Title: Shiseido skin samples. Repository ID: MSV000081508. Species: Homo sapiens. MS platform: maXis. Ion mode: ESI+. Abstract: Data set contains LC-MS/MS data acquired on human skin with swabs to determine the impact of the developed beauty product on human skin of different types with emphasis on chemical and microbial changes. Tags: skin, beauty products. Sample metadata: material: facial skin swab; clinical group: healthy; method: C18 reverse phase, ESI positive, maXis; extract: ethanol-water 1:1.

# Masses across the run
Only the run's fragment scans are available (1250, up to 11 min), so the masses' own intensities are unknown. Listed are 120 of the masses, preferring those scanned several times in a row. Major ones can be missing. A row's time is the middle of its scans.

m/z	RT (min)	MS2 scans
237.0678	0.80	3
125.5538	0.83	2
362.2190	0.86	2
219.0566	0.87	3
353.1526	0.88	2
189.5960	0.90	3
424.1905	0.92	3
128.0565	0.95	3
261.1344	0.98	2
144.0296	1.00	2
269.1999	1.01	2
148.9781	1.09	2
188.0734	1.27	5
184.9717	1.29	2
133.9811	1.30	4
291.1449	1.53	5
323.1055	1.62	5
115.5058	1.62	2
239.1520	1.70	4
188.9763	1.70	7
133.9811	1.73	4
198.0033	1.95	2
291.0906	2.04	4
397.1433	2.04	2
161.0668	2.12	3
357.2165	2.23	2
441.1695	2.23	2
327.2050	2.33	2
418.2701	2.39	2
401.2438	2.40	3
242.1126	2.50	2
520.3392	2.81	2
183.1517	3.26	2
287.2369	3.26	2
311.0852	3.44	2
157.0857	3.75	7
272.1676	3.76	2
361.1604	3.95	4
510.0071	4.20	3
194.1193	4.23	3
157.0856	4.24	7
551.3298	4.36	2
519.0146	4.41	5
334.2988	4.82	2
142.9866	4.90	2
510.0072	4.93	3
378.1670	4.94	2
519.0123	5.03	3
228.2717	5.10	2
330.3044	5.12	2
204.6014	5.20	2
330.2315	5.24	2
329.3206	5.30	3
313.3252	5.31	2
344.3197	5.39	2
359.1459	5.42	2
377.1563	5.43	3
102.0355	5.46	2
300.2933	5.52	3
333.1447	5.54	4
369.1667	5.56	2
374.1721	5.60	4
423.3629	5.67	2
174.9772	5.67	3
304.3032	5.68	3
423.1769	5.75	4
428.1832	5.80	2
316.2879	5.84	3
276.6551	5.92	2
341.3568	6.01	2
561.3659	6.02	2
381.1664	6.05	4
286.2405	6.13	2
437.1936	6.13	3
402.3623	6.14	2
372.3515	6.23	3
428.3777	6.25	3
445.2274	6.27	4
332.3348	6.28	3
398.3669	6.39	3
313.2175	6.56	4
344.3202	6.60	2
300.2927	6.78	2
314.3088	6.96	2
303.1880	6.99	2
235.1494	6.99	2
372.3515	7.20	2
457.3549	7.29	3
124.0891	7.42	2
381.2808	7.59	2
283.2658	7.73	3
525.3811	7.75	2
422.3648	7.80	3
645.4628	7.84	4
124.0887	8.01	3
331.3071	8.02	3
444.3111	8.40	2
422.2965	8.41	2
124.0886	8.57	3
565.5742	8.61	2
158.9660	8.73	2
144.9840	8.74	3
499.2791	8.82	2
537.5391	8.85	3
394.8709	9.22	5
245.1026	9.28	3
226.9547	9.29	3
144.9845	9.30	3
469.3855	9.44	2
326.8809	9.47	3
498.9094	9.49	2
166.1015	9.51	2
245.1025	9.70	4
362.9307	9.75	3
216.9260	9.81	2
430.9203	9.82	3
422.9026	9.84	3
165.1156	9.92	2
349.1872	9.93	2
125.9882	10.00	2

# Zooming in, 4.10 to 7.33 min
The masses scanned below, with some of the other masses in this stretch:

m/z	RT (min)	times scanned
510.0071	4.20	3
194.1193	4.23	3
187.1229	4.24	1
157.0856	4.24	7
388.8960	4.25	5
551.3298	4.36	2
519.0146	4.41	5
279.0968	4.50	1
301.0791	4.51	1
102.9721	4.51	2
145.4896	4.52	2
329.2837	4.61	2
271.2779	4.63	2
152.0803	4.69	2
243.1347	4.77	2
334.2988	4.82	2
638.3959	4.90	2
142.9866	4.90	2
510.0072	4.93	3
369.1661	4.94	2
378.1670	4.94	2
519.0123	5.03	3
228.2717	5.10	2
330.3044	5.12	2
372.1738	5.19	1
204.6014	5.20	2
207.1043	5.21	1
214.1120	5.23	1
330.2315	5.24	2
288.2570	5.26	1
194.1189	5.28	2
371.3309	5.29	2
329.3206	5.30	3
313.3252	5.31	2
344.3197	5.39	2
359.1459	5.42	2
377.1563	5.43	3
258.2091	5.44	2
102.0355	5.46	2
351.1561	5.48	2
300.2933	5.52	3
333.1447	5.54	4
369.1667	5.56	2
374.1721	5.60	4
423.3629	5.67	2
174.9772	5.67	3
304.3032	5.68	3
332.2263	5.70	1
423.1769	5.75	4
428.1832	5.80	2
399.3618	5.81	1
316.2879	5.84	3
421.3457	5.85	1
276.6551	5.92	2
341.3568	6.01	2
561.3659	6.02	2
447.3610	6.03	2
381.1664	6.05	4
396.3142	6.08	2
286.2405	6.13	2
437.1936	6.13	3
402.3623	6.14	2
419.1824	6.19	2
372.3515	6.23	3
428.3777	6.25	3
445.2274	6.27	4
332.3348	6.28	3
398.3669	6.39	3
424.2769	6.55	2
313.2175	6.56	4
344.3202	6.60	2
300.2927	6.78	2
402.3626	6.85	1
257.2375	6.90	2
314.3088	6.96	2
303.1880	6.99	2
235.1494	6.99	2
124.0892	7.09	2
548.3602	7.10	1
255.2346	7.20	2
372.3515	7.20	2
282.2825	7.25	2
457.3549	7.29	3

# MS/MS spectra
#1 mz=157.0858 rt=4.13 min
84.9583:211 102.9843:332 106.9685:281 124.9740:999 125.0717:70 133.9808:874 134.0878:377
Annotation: Reads as inorganic or metal-containing ion. A better scan would help confirm this.

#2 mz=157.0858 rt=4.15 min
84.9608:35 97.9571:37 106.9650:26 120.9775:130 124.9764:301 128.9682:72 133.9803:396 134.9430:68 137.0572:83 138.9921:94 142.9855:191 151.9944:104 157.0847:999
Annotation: Reads as inorganic or metal-containing ion. A better scan would help confirm this.

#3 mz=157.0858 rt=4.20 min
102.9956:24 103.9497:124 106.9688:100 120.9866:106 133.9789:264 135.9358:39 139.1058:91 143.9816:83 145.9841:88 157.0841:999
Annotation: Reads as inorganic or metal-containing ion. A better scan would help confirm this.

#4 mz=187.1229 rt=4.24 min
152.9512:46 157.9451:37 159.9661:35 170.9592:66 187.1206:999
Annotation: Ion formula probably C10H16N2Na+. This ion alone may not settle the call.

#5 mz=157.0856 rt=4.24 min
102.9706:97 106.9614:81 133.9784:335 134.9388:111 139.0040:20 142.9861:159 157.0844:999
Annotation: Reads as inorganic or metal-containing ion.

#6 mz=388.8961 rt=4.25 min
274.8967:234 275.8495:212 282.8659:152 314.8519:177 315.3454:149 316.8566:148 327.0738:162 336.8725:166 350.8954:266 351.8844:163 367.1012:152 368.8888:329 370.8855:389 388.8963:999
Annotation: Mass differences fit H2O to 370.8855, HF to 368.8888. No formula scored well. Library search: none.

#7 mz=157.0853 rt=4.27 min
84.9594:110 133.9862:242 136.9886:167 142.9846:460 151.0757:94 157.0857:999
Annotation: Ion formula probably C6H14NaO3+. A better scan would help confirm this.

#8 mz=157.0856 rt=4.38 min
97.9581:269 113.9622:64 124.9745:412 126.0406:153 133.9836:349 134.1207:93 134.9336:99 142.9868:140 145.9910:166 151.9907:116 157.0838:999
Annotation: Ion formula probably C6H14NaO3+. A better scan would help confirm this. Much of the strong signal is not assigned to this ion.

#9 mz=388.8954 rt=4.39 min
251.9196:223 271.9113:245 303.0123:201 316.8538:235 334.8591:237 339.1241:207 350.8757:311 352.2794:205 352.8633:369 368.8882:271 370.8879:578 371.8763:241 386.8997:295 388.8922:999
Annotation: Mass differences fit H2O to 370.8879, HF to 368.8882. No formula scored well. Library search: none.

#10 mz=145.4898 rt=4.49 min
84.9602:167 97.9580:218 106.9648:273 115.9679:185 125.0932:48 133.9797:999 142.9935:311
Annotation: Reads as inorganic or metal-containing ion. A better scan would help confirm this.

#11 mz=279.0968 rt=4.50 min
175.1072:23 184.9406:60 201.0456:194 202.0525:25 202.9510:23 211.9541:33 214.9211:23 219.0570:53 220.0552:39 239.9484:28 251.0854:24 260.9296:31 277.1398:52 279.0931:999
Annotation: Ion formula probably C18H16OP+. A better scan would help confirm this.

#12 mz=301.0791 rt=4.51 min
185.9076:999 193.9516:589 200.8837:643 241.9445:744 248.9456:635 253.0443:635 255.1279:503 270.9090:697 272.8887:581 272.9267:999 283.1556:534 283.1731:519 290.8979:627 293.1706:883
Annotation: Ion formula probably C18H15NaOP+. This ion alone may not settle the call.

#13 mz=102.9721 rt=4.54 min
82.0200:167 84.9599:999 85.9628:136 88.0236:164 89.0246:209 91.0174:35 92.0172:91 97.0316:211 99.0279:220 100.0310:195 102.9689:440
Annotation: Reads as inorganic or metal-containing ion. A better scan would help confirm this.

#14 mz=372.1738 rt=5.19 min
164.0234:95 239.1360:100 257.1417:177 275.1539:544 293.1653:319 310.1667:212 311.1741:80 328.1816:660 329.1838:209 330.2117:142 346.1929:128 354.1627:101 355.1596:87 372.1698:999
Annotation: Mass differences fit H2O to 354.1627, CO2 to 328.1816. Formula candidates: C20H26N3O2S+ 0.50. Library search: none.

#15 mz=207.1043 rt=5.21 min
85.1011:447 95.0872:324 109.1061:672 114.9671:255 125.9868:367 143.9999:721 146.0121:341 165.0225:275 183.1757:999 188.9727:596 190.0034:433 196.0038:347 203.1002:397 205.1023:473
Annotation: No formula scored well. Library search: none.

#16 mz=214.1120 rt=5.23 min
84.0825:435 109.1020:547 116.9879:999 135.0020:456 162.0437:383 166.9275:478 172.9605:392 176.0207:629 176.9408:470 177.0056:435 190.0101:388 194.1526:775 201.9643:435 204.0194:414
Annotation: No formula scored well. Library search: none.

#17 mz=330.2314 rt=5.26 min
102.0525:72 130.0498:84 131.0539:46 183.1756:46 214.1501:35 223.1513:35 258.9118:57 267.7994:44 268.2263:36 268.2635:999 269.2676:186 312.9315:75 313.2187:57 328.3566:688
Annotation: Ion formula probably C17H32NO5+. A better scan would help confirm this. Much of the strong signal is not assigned to this ion.

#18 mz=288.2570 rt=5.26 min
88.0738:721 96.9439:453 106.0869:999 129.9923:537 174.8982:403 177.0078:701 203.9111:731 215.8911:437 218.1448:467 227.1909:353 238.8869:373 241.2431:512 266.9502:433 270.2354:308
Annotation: Composition C16H34NO3+; not identified further. A better scan would help confirm this. Much of the strong signal is not assigned to this ion.

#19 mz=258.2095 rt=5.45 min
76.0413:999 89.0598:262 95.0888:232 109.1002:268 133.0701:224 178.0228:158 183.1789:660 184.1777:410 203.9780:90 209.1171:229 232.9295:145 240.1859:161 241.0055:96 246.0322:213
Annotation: Mass differences fit C2H5NO2 to 183.1789. No formula scored well. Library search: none.

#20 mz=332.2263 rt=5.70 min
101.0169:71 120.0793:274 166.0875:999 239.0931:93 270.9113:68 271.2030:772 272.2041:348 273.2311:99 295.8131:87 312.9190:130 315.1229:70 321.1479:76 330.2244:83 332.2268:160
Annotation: Ion formula probably C20H30NO3+. A better scan would help confirm this.
Annotated peaks: 120.0793: C8H10N+ | 166.0875: C9H12NO2+ | 271.2030: C19H27O+ loss of CH3NO2

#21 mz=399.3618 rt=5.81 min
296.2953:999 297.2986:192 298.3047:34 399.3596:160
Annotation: Likely pendecamaine, CCCCCCCCCCCCCCCC(=O)NCCC[N+](C)(C)CC(=O)[O-] or a close isomer (C23H46N2O3, [M+H]+). Likely class: Carboxylic acids and derivatives.
Annotated peaks: 296.2953: C19H38NO+ | 399.3596: C23H47N2O3+ precursor

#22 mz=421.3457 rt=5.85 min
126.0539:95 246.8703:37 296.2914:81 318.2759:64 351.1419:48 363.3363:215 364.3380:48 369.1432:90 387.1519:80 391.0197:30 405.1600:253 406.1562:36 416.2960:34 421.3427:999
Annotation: Appears at about the same time as scan 21, and the two masses fit one molecule, C23H46N2O3, as [M+H]+ there and [M+Na]+ here. So this ion is probably C23H46N2NaO3+.

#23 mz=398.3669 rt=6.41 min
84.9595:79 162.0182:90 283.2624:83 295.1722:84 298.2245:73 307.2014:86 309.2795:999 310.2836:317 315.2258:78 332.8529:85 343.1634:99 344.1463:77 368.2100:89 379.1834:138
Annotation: Ion formula probably C24H48NO3+. A better scan would help confirm this.
Annotated peaks: 283.2624: C18H35O2+ | 309.2795: C20H37O2+ loss of C4H11NO

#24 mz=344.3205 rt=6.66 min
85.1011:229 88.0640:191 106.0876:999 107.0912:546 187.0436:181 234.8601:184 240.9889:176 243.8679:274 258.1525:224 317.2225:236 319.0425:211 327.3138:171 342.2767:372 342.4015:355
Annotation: Ion formula probably C20H42NO3+. A better scan would help confirm this.

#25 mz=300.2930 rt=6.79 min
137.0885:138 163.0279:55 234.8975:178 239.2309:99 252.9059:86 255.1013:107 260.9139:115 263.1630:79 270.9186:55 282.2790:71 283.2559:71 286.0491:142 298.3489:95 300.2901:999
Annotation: Ion formula probably C18H38NO2+. A better scan would help confirm this.

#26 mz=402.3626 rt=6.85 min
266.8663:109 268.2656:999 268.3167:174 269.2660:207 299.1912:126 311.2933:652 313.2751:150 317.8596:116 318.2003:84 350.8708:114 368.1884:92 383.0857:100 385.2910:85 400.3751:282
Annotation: Ion formula probably C23H48NO4+. A better scan would help confirm this.
Annotated peaks: 268.2656: C17H34NO+ | 311.2933: C20H39O2+ loss of C3H9NO2 | 313.2751: C19H37O3+ loss of C4H11NO

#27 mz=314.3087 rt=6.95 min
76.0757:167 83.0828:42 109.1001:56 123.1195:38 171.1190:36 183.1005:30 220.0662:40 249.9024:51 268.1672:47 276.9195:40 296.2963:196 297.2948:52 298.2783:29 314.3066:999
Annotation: C19H40NO2+; most likely C19H39NO2 as [M+H]+. No structure assigned.

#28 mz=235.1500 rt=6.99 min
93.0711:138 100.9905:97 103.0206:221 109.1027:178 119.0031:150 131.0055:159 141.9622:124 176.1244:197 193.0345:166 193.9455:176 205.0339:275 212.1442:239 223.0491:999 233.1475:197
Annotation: No formula scored well. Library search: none.

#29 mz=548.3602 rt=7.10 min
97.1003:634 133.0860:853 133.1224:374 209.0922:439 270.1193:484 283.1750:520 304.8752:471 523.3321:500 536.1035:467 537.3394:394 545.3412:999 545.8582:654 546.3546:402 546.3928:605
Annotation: No formula scored well. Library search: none.

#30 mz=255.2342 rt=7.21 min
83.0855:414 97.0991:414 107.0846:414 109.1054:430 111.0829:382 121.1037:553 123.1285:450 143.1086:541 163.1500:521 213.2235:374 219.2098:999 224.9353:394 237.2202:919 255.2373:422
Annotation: Ion formula probably C16H31O2+. Much of the strong signal is not assigned to this ion.

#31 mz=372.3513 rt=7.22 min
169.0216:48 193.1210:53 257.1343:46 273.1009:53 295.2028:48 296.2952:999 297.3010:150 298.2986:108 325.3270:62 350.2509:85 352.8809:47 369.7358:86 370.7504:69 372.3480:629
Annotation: Composition C22H46NO3+; not identified further. A better scan would help confirm this.
Annotated peaks: 296.2952: C19H38NO+ loss of C3H8O2 | 372.3480: C22H46NO3+ precursor

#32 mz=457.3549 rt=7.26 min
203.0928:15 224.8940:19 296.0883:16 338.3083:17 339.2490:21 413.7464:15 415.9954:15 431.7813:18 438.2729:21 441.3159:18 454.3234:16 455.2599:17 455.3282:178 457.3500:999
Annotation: Ion formula probably C26H49O6+. A better scan would help confirm this.

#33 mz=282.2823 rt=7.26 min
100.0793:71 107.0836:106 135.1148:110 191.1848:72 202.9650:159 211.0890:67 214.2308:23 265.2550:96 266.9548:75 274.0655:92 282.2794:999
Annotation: Ion formula probably C18H36NO+. A better scan would help confirm this.

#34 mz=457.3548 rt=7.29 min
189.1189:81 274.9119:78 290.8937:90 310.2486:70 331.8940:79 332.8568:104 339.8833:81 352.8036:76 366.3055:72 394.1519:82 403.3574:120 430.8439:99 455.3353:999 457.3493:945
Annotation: Ion formula probably C26H49O6+. A better scan would help confirm this.

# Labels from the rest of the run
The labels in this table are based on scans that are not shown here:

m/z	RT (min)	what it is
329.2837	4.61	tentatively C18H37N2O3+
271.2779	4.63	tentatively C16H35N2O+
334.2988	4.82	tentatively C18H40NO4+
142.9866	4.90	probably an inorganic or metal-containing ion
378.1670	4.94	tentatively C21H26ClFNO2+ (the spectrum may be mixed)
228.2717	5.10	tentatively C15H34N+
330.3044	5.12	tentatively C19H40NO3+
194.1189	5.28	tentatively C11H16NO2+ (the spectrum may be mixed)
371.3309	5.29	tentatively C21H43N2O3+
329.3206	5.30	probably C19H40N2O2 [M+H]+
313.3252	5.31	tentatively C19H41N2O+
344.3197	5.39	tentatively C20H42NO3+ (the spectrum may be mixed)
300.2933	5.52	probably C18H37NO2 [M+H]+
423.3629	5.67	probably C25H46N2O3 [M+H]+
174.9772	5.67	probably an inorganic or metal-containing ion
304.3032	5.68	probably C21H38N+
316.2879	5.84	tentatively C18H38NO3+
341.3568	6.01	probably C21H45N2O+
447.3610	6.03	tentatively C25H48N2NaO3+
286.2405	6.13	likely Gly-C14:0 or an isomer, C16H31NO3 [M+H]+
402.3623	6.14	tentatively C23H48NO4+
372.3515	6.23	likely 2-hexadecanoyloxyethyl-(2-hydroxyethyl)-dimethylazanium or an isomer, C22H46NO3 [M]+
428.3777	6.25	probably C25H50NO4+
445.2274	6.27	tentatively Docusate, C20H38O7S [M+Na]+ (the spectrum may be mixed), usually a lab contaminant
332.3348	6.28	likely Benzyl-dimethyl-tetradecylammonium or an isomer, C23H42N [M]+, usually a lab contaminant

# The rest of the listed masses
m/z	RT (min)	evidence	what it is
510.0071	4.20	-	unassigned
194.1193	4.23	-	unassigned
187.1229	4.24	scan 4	tentatively C10H16N2Na+
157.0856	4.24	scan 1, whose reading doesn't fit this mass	unassigned
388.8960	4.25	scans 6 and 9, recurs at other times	unassigned (perhaps background, or a peak's tail)
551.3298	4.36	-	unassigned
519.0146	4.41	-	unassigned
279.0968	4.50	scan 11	tentatively C18H16OP+
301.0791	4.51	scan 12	tentatively C18H15NaOP+
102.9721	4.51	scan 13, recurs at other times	probably an inorganic or metal-containing ion (perhaps background, or a peak's tail)
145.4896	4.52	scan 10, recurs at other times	probably an inorganic or metal-containing ion (perhaps background, or a peak's tail)
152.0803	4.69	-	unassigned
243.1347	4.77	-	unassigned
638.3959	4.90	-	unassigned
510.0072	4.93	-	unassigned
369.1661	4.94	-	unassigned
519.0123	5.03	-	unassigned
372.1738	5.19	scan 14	unassigned
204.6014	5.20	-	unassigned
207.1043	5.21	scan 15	unassigned
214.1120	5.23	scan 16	unassigned
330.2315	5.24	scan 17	tentatively C17H32NO5+ (the spectrum may be mixed)
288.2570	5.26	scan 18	probably C16H34NO3+ (the spectrum may be mixed)
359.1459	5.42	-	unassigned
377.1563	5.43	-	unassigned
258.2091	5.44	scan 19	unassigned
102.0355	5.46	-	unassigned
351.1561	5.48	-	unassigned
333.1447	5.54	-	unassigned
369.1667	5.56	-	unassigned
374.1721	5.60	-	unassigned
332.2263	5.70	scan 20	tentatively C20H30NO3+
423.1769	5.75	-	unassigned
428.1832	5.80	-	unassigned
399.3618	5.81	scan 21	likely pendecamaine or an isomer, C23H46N2O3 [M+H]+, usually a lab contaminant
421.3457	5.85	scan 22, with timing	probably [M+Na]+ of the molecule that gives 399.3618 (likely pendecamaine or an isomer), usually a lab contaminant
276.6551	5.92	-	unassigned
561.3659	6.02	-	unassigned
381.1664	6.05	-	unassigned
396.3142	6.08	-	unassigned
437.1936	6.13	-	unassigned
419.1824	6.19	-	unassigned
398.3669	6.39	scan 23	tentatively C24H48NO3+
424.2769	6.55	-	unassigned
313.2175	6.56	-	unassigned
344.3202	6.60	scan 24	tentatively C20H42NO3+
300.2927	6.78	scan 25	tentatively C18H38NO2+
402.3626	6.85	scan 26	tentatively C23H48NO4+
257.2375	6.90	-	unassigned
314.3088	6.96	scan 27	probably C19H39NO2 [M+H]+
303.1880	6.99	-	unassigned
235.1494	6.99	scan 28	unassigned
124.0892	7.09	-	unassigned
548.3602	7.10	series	likely a PEG-type polymer or detergent, in a series with steps of C2H4O
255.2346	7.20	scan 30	tentatively C16H31O2+ (the spectrum may be mixed)
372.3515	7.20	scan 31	probably C22H46NO3+
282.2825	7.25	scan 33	tentatively C18H36NO+
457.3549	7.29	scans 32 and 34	tentatively C26H49O6+

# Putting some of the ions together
- At 5.81 min, 2 masses probably come from one molecule, likely pendecamaine or an isomer (C23H46N2O3), usually a lab contaminant: 399.3618 [M+H]+ and 421.3457 [M+Na]+.